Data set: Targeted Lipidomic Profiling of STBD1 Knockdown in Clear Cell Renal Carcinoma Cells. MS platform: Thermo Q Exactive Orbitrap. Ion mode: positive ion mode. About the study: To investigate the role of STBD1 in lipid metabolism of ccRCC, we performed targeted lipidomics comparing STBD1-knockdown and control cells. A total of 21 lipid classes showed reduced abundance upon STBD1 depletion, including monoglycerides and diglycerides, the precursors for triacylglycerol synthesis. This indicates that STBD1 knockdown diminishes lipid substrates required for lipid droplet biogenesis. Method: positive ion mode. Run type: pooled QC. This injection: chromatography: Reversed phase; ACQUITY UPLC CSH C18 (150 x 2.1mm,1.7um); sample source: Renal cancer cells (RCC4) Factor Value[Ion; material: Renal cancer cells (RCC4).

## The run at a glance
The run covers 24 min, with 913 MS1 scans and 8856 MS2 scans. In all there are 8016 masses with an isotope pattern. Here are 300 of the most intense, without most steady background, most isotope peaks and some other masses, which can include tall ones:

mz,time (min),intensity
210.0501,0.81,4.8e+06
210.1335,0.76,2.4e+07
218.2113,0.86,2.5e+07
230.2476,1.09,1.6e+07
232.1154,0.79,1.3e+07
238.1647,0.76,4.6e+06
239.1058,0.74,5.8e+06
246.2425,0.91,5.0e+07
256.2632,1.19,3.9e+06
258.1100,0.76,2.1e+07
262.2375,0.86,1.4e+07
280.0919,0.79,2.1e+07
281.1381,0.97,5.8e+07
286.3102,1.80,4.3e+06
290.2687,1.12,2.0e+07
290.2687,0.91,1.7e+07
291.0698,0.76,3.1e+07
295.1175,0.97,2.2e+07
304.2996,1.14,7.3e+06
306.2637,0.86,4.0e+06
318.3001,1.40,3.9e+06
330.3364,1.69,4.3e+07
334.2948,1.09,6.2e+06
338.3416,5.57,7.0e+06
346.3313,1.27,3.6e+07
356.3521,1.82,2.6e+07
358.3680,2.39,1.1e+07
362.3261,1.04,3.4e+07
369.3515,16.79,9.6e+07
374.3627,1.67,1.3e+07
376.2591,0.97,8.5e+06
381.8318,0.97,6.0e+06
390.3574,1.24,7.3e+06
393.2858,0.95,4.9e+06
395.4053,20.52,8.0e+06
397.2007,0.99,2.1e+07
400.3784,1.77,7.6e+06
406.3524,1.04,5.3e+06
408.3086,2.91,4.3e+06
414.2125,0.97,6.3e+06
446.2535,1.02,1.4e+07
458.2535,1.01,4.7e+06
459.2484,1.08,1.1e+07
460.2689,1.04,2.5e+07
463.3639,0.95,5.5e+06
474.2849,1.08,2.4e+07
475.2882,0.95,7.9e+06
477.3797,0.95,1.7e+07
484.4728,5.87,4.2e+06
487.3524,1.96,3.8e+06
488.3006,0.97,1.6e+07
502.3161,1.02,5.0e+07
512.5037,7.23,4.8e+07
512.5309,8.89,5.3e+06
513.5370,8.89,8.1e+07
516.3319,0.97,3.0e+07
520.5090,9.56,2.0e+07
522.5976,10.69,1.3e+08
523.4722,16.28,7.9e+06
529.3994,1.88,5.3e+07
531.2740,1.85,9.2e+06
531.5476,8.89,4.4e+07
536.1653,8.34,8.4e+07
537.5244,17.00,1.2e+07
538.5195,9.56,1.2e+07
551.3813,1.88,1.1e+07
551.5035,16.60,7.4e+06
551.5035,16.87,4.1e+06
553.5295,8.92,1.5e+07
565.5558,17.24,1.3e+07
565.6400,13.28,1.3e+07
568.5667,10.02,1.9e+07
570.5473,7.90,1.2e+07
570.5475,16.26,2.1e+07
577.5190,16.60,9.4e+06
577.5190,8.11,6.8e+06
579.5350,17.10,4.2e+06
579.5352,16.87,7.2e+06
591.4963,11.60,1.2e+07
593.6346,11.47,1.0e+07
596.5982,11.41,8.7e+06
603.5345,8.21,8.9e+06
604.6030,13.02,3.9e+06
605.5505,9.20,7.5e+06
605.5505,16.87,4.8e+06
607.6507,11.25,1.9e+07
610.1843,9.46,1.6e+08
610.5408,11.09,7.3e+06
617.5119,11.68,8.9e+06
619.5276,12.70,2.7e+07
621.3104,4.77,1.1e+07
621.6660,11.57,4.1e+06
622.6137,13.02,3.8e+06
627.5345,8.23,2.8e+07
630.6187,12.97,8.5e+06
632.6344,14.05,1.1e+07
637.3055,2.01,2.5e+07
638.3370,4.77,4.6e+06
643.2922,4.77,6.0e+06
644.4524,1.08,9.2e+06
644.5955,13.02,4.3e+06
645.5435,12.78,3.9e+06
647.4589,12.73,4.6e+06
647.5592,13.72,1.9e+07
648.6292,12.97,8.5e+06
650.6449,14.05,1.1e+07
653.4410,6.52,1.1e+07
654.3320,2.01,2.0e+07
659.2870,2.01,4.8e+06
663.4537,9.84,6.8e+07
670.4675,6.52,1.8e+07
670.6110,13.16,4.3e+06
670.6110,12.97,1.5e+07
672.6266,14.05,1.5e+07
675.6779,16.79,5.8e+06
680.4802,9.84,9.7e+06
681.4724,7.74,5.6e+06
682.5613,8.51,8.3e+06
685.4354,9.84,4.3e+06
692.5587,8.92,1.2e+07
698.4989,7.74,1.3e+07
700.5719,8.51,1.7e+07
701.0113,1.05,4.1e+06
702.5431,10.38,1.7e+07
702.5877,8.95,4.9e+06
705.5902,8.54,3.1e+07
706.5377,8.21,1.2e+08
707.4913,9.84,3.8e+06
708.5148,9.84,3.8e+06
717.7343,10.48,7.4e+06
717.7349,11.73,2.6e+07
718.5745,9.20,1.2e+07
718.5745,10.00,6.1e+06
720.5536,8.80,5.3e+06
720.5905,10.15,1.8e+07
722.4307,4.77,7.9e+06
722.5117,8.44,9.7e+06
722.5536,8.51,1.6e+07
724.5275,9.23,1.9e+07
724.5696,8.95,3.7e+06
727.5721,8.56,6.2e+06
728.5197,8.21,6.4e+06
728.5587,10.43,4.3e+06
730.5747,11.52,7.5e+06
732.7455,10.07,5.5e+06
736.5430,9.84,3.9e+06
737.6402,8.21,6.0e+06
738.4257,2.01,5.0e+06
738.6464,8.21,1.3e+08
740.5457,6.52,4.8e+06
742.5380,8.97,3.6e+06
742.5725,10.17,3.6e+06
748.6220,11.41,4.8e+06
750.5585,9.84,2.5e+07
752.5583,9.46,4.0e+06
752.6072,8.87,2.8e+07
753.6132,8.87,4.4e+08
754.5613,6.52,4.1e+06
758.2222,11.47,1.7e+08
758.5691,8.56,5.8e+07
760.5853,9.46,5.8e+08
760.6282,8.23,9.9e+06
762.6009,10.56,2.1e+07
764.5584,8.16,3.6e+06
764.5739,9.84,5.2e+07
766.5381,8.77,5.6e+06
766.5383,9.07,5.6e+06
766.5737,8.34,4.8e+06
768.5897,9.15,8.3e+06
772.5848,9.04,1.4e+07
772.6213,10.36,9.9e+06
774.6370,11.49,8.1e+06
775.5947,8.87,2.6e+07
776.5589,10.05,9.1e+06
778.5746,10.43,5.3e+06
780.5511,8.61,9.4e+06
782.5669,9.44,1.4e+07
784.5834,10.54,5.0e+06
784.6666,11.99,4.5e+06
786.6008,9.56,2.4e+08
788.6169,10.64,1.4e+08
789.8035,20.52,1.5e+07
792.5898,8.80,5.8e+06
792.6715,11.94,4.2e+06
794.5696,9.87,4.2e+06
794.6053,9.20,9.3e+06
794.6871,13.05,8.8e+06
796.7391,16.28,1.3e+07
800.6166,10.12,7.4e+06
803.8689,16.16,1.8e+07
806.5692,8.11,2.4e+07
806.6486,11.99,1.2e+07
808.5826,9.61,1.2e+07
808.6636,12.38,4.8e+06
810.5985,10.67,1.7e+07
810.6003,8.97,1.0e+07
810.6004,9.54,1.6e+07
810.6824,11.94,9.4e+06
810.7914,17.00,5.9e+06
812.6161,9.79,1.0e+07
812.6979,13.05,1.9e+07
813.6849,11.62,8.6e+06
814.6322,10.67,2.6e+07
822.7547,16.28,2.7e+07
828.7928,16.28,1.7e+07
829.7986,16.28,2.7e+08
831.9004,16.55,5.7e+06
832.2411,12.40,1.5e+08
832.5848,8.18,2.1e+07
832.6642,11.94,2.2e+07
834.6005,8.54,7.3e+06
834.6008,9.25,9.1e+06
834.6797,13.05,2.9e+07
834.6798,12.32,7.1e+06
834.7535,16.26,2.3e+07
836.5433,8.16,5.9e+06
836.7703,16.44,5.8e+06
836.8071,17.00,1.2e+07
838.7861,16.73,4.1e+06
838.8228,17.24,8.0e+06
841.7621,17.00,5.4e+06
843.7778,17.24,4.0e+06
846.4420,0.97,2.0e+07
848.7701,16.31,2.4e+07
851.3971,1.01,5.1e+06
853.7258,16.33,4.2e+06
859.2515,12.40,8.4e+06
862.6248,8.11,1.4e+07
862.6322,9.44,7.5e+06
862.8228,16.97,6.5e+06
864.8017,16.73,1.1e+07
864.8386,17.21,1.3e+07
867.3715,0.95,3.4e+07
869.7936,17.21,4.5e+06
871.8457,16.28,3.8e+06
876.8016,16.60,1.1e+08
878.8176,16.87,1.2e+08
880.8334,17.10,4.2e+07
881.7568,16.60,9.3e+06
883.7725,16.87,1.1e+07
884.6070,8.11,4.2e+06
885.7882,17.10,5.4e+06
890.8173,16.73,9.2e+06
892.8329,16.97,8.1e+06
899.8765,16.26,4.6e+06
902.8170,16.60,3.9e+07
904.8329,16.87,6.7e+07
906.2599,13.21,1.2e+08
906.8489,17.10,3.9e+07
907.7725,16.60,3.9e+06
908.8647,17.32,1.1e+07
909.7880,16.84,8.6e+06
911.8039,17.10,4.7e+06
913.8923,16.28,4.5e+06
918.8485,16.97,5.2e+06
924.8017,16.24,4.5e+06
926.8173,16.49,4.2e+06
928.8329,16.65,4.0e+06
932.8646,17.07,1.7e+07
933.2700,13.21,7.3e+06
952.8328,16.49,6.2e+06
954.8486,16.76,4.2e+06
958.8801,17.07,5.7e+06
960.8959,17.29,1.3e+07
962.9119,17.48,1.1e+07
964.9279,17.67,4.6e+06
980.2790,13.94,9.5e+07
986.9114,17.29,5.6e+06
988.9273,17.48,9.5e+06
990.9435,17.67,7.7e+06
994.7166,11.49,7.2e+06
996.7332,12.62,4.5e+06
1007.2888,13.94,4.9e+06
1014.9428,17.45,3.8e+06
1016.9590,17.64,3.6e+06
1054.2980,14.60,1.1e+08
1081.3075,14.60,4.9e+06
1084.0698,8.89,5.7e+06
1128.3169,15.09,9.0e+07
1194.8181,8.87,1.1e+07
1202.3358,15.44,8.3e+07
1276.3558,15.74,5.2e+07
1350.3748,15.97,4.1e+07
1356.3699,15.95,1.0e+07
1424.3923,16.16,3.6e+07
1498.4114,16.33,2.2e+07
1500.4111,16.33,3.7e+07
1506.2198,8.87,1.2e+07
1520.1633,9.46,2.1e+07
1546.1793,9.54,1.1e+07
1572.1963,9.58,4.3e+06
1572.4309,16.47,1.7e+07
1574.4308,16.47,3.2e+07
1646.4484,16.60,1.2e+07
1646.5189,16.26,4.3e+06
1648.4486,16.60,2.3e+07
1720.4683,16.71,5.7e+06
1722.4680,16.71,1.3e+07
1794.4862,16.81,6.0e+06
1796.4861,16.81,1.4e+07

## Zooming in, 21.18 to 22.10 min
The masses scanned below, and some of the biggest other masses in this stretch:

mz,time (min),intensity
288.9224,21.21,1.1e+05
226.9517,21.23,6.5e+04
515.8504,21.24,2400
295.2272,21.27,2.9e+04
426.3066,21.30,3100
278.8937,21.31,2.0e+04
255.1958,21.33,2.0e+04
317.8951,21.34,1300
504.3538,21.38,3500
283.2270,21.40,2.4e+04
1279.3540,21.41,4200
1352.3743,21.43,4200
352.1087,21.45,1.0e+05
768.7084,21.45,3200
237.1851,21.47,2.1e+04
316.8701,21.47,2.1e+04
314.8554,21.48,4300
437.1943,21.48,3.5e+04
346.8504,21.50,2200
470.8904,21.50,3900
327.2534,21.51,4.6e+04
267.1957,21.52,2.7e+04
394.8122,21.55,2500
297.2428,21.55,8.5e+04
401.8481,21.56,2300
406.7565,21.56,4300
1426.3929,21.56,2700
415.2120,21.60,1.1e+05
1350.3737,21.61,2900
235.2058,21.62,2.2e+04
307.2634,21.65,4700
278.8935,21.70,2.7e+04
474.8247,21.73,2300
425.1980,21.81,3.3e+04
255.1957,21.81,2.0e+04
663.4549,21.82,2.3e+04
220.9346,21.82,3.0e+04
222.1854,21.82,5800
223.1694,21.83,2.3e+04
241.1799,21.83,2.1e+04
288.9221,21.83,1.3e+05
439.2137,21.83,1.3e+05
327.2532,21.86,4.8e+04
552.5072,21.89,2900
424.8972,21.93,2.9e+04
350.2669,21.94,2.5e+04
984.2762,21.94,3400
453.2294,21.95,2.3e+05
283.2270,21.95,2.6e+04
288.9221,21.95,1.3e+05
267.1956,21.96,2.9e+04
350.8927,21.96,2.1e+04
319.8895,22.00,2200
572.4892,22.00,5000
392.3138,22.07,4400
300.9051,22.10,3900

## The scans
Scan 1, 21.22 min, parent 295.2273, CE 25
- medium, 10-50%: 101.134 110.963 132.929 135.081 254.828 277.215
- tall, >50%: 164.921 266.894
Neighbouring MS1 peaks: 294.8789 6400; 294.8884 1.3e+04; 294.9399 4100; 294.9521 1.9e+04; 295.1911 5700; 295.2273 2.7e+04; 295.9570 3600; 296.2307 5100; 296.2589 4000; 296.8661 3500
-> Best ion formula, uncertain: C18H31O3+. This scan alone may not settle the call. Much of the strong signal is not assigned to this ion. The spectrum may be mixed.

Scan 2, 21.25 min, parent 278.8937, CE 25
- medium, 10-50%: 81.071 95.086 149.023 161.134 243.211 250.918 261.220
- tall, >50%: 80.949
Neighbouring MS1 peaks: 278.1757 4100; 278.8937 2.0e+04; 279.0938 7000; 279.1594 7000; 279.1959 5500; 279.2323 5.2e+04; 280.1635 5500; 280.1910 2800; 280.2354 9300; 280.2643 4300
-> Unassigned. The spectrum may be mixed.

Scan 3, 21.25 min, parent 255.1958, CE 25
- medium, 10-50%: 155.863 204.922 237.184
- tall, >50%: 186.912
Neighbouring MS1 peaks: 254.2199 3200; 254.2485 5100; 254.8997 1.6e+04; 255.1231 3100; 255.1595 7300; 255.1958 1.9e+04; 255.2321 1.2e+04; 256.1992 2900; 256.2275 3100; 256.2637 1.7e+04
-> Best ion formula, uncertain: C15H27O3+. This ion alone may not settle the call. Much of the strong signal is not assigned to this ion. The spectrum may be mixed.

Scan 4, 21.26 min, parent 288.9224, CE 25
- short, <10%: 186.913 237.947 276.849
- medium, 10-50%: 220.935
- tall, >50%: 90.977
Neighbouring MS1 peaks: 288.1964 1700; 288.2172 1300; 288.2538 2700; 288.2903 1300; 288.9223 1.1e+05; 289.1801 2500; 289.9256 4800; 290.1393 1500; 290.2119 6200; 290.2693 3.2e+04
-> Reads as inorganic or metal-containing ion. Confidence 0.65.

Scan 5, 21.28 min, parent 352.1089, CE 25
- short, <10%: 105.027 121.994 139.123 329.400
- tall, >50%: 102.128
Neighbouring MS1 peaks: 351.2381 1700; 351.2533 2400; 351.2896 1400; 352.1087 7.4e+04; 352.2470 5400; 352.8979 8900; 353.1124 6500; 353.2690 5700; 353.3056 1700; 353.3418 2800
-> By mass alone: 139.123 C8H15N2+, 102.128 C6H16N+.

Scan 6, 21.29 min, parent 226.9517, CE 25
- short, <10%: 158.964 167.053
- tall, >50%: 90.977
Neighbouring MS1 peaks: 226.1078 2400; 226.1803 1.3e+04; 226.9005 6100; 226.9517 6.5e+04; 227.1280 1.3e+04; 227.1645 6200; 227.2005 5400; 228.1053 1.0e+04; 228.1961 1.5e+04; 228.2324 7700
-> Reads as salt cluster ion. Confidence 0.97.

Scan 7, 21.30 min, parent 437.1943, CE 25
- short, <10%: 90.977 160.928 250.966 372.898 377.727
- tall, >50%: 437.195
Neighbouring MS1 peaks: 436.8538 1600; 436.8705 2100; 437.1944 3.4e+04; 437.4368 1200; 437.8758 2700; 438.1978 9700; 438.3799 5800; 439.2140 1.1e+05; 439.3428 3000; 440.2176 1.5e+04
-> Best ion formula, uncertain: C24H30NaO6+. This ion alone may not settle the call.

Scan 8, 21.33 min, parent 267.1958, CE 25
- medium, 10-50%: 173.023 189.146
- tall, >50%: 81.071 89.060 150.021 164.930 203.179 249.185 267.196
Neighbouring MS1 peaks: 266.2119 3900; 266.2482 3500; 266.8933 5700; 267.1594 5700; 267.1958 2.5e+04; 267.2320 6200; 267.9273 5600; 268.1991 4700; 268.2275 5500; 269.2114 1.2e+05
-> Best ion formula, uncertain: C16H27O3+. This scan alone may not settle the call.

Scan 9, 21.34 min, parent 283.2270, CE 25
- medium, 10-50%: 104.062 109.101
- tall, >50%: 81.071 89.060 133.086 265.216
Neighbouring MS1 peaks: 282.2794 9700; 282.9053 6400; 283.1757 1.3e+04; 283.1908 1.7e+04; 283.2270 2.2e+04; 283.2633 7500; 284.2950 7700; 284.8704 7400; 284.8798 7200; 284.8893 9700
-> C17H31O3+; most likely C17H30O3 as [M+H]+. No structure assigned. Confidence 0.77. The spectrum may be mixed.
Peak assignments:
  81.071: C6H9+
  104.062: C8H8+•
  109.101: C8H13+

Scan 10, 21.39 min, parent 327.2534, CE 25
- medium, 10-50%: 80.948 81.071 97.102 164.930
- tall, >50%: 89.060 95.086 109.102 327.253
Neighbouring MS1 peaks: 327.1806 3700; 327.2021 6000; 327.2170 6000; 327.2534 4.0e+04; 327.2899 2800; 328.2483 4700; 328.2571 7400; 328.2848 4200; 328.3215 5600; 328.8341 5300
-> Best ion formula, uncertain: C19H35O4+. Confidence 0.51.
Peak assignments:
  81.071: C6H9+
  95.086: C7H11+
  97.102: C7H13+
  109.102: C8H13+
  327.253: C19H35O4+ (precursor)

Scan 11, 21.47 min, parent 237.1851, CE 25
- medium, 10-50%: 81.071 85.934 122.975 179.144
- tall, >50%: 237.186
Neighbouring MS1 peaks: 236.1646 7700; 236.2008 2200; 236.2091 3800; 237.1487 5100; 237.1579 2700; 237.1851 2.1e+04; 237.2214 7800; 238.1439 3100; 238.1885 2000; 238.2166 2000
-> Ion formula C15H25O2+; adduct and structure open. Confidence 0.94.
Peak assignments:
  81.071: C6H9+
  179.144: C12H19O+ (C3H6O lost)
  237.186: C15H25O2+ (precursor)

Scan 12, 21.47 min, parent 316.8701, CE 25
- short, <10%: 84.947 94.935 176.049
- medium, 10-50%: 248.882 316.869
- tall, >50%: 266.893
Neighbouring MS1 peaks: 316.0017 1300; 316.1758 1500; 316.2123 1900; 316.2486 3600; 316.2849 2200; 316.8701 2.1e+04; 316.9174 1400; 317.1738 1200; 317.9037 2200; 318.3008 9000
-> Reads as inorganic or metal-containing ion. Confidence 0.65.

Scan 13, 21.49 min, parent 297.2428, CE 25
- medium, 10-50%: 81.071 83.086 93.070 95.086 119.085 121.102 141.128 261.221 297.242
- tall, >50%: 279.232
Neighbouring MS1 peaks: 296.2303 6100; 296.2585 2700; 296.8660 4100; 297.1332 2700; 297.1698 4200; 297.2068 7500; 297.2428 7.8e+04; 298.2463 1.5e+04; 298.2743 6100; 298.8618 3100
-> Ion formula C18H33O3+; adduct and structure open. Confidence 1.00.
Peak assignments:
  81.071: C6H9+
  83.086: C6H11+
  93.070: C7H9+
  95.086: C7H11+
  119.085: C9H11+
  121.102: C9H13+
  141.128: C9H17O+
  279.232: C18H31O2+ (H2O lost)
  297.242: C18H33O3+ (precursor)

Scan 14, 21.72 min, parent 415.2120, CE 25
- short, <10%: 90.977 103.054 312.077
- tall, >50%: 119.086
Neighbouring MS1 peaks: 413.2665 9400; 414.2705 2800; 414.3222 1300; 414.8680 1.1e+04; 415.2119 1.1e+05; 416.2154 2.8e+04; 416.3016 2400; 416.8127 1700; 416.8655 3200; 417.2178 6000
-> Ion formula C24H31O6+; adduct and structure open. Confidence 0.92.
Peak assignments:
  119.086: C9H11+

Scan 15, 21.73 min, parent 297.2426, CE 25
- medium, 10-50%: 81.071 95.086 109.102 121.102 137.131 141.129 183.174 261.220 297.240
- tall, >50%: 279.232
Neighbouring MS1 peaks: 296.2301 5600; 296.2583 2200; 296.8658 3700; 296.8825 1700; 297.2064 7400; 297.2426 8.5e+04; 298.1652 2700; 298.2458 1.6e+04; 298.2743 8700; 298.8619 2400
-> Ion formula C18H33O3+; adduct and structure open. Confidence 1.00.
Peak assignments:
  81.071: C6H9+
  95.086: C7H11+
  109.102: C8H13+
  121.102: C9H13+
  141.129: C9H17O+
  183.174: C12H23O+
  279.232: C18H31O2+ (H2O lost)

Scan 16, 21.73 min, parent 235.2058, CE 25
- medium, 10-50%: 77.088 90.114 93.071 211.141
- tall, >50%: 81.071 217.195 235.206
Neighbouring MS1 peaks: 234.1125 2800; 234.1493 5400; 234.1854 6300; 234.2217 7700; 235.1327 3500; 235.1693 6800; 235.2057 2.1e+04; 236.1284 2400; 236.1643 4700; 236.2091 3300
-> Best ion formula, uncertain: C16H27O+. Confidence 0.88.
Peak assignments:
  81.071: C6H9+
  93.071: C7H9+
  217.195: C16H25+ (H2O lost)
  235.206: C16H27O+ (precursor)
Possible structures for C16H26O [M+H]+ (probability):
  C=C1C2CC(CC2C2CCCC(O)C2)C1(C)C 0.11
  CC1=C(CCC2CCC=CC2O)CC(C)CC1 0.08
  10-tert-butyltetracyclo[6.2.1.13,6.02,7]dodecan-4-ol, CC(C)(C)C1CC2CC1C1C3CC(CC3O)C21 0.06
  9-tert-butyltetracyclo[6.2.1.13,6.02,7]dodecan-4-ol, CC(C)(C)C1CC2CC1C1C3CC(O)C(C3)C21 0.05
  CC12CCCC3CC1C1(CCCC1)C(O)C32C 0.05
  other 0.65

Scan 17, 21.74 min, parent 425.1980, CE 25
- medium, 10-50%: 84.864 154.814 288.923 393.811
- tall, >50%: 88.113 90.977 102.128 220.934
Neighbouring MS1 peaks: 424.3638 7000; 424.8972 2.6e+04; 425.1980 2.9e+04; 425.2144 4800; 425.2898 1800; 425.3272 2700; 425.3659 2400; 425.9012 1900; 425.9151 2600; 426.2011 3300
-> By mass alone: 102.128 C6H16N+, 88.113 C5H14N+. The spectrum may be mixed.

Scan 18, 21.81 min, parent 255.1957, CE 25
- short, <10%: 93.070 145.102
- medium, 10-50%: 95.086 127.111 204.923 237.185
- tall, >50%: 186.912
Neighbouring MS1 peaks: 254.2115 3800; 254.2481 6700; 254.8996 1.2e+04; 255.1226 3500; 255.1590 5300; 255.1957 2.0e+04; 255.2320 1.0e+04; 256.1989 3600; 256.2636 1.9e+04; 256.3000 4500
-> Best ion formula, uncertain: C15H27O3+. This scan alone may not settle the call. Much of the strong signal is not assigned to this ion. The spectrum may be mixed.

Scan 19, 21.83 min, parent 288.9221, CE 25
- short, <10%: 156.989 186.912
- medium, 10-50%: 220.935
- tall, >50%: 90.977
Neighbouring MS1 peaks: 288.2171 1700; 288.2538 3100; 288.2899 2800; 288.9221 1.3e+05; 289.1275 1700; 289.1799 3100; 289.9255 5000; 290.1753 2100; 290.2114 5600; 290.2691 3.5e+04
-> Reads as inorganic or metal-containing ion. Confidence 0.65.

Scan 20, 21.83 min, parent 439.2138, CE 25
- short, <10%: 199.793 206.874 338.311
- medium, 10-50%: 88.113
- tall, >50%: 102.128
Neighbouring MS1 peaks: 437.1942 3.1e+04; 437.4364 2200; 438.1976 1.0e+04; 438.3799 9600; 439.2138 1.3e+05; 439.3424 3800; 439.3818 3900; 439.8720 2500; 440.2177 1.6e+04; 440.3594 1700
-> By mass alone: 102.128 C6H16N+, 88.113 C5H14N+.

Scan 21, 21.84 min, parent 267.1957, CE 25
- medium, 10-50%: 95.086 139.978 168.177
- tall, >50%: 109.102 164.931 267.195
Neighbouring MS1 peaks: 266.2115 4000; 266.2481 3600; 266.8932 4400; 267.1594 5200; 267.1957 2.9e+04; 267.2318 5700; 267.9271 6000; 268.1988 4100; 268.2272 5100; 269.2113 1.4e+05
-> Ion formula C16H27O3+; adduct and structure open. This scan alone may not settle the call.

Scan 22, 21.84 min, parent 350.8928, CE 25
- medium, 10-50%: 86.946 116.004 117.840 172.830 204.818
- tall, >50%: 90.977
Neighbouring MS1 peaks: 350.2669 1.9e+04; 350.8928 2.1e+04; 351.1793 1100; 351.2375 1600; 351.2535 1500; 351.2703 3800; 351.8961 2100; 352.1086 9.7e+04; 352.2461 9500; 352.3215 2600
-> Reads as inorganic or metal-containing ion. Confidence 0.65.

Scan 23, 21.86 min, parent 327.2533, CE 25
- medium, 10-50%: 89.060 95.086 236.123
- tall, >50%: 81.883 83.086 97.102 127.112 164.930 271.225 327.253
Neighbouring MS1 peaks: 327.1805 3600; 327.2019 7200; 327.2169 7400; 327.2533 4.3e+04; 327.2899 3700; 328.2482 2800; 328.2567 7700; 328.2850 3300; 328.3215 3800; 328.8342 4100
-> Best ion formula, uncertain: C19H35O4+. Confidence 0.71.
Peak assignments:
  83.086: C6H11+
  95.086: C7H11+
  97.102: C7H13+
  127.112: C8H15O+
  327.253: C19H35O4+ (precursor)

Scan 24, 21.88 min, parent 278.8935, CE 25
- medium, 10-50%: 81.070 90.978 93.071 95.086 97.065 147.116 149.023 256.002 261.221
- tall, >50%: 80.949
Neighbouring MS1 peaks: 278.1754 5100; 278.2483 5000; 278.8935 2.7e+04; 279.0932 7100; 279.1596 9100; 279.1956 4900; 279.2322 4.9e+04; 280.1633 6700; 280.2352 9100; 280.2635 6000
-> Reads as inorganic or metal-containing ion. This scan alone may not settle the call. Confidence 0.78. The spectrum may be mixed.

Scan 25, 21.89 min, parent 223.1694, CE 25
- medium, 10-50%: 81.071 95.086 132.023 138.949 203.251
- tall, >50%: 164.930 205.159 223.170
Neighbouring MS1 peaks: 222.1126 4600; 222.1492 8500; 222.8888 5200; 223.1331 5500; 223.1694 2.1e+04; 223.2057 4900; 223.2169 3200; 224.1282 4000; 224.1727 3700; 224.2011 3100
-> Best ion formula, uncertain: C14H23O2+. This scan alone may not settle the call. The spectrum may be mixed.

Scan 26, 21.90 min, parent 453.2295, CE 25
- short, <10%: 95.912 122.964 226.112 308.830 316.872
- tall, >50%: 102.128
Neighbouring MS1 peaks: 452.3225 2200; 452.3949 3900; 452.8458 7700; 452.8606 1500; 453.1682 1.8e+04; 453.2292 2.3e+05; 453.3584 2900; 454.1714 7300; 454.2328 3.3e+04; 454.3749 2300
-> By mass alone: 102.128 C6H16N+.

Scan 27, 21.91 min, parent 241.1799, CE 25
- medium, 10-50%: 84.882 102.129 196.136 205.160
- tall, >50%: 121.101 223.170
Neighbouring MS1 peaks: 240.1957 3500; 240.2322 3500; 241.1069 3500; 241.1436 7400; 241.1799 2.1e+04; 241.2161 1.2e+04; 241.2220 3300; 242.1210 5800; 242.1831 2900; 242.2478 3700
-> Ion formula C14H25O3+; adduct and structure open. Confidence 0.92.
Peak assignments:
  121.101: C9H13+
  205.160: C14H21O+ (2 H2O lost)
  223.170: C14H23O2+ (H2O lost)

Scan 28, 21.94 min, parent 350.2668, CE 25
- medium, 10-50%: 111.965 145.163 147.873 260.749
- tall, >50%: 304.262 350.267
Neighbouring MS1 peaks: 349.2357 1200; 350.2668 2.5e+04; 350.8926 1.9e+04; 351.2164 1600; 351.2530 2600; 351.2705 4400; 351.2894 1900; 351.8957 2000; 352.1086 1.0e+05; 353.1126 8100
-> Best ion formula, uncertain: C19H37NNaO3+.

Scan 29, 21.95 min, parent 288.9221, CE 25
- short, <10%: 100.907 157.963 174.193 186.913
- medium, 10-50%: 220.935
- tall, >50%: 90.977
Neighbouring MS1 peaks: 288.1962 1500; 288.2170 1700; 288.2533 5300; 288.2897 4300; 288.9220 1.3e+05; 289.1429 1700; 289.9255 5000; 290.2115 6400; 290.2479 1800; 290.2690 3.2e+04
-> Reads as inorganic or metal-containing ion. Confidence 0.80.

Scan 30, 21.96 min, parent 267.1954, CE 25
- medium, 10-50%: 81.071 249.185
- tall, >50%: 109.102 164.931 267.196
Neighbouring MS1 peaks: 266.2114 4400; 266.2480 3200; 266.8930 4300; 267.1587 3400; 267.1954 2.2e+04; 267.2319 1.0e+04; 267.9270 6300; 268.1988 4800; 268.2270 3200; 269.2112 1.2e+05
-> Best ion formula, uncertain: C16H27O3+. Confidence 0.88.
Peak assignments:
  81.071: C6H9+
  109.102: C8H13+
  267.196: C16H27O3+ (precursor)
Possible structures for C16H26O3 [M+H]+ (probability):
  CC12OC3(CCCCC3)C(C)(OC13CCCCC3)O2 0.13
  CC(CO)C1CCC(C)C2CCC3(C)C=CC12OO3 0.10
  other 0.77

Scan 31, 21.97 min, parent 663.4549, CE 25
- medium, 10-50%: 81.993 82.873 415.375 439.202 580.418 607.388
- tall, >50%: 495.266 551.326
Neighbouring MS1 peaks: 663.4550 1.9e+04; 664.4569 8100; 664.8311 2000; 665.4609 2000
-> Ion formula C42H64O4P+; adduct and structure open. This scan alone may not settle the call.

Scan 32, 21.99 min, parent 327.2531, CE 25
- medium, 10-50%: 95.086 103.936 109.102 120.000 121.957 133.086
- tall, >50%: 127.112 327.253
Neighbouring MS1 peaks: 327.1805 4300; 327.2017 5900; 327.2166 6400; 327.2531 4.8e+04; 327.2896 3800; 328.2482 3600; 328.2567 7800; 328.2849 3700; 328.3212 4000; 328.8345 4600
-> Ion formula C19H35O4+; adduct and structure open. Confidence 0.96.
Peak assignments:
  95.086: C7H11+
  109.102: C8H13+
  127.112: C8H15O+
  327.253: C19H35O4+ (precursor)

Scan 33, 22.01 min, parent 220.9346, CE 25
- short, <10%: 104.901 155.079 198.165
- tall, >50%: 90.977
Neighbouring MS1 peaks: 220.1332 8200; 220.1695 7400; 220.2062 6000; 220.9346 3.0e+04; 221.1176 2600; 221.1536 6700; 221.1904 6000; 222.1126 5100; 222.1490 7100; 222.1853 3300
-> Reads as inorganic or metal-containing ion. Confidence 0.65.

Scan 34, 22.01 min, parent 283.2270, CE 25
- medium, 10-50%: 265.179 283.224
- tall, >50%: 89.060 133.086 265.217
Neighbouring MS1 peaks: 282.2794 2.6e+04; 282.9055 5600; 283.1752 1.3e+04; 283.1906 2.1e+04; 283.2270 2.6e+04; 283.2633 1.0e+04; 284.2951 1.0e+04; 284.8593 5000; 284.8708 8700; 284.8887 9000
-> Best ion formula, uncertain: C17H31O3+. Confidence 0.75. The spectrum may be mixed.
Peak assignments:
  265.217: C17H29O2+ (H2O lost)

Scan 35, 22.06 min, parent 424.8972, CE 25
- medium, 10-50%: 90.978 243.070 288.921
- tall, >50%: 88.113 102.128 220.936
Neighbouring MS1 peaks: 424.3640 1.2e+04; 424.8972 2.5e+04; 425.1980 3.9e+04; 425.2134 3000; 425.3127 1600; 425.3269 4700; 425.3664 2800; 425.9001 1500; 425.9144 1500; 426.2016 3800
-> Reads as inorganic or metal-containing ion. Confidence 0.80. The spectrum may be mixed.

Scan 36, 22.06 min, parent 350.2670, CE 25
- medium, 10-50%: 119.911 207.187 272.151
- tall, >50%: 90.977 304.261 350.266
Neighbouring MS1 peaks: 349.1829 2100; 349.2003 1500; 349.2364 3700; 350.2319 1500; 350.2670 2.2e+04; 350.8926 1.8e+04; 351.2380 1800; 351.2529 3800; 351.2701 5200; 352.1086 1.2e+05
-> Best ion formula, uncertain: C19H37NNaO3+. This scan alone may not settle the call.

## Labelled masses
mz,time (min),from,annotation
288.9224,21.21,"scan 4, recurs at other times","probably an inorganic or metal-containing ion (perhaps background, or a peak's tail)"
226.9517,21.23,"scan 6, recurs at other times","probably a salt cluster ion (perhaps background, or a peak's tail)"
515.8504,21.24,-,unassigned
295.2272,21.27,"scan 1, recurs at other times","tentatively C18H31O3+ (the spectrum may be mixed) (perhaps background, or a peak's tail)"
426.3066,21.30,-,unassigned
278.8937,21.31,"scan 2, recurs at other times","unassigned (perhaps background, or a peak's tail)"
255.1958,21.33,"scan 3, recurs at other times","tentatively C15H27O3+ (the spectrum may be mixed) (perhaps background, or a peak's tail)"
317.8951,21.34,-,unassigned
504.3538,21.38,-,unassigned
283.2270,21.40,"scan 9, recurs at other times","probably C17H30O3 [M+H]+ (the spectrum may be mixed) (perhaps background, or a peak's tail)"
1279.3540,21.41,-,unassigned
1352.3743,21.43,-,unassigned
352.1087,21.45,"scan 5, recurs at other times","unassigned (perhaps background, or a peak's tail)"
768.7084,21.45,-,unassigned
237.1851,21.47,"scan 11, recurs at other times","C15H25O2+ (perhaps background, or a peak's tail)"
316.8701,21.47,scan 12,probably an inorganic or metal-containing ion
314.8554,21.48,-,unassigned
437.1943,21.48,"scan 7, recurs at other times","tentatively C24H30NaO6+ (perhaps background, or a peak's tail)"
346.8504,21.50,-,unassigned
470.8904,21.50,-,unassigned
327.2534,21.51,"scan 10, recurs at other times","tentatively C19H35O4+ (perhaps background, or a peak's tail)"
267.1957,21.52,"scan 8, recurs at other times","tentatively C16H27O3+ (perhaps background, or a peak's tail)"
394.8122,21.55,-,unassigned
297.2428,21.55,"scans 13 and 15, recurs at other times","C18H33O3+ (perhaps background, or a peak's tail)"
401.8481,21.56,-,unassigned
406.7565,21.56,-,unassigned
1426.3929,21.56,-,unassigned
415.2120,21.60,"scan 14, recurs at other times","C24H31O6+ (perhaps background, or a peak's tail)"
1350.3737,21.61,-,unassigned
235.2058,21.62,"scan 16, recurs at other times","tentatively C16H27O+ (perhaps background, or a peak's tail)"
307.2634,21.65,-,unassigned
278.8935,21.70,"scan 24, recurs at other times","probably an inorganic or metal-containing ion (perhaps background, or a peak's tail)"
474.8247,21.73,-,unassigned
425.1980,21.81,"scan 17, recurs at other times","unassigned (perhaps background, or a peak's tail)"
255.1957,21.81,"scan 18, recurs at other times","tentatively C15H27O3+ (the spectrum may be mixed) (perhaps background, or a peak's tail)"
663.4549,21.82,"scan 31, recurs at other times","probably C42H64O4P+ (perhaps background, or a peak's tail)"
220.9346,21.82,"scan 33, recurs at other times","probably an inorganic or metal-containing ion (perhaps background, or a peak's tail)"
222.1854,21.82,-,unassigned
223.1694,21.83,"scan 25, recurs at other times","tentatively C14H23O2+ (the spectrum may be mixed) (perhaps background, or a peak's tail)"
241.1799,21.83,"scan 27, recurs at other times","C14H25O3+ (perhaps background, or a peak's tail)"
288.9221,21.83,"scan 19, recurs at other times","probably an inorganic or metal-containing ion (perhaps background, or a peak's tail)"
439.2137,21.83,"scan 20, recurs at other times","unassigned (perhaps background, or a peak's tail)"
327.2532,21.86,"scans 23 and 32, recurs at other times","tentatively C19H35O4+ (perhaps background, or a peak's tail)"
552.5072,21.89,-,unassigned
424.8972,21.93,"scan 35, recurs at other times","probably an inorganic or metal-containing ion (perhaps background, or a peak's tail)"
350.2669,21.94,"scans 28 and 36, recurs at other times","tentatively C19H37NNaO3+ (perhaps background, or a peak's tail)"
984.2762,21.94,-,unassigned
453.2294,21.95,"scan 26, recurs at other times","unassigned (perhaps background, or a peak's tail)"
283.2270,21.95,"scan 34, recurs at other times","tentatively C17H31O3+ (the spectrum may be mixed) (perhaps background, or a peak's tail)"
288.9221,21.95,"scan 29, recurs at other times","probably an inorganic or metal-containing ion (perhaps background, or a peak's tail)"
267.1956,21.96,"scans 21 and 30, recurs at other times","probably C16H27O3+ (perhaps background, or a peak's tail)"
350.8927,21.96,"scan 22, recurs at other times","probably an inorganic or metal-containing ion (perhaps background, or a peak's tail)"
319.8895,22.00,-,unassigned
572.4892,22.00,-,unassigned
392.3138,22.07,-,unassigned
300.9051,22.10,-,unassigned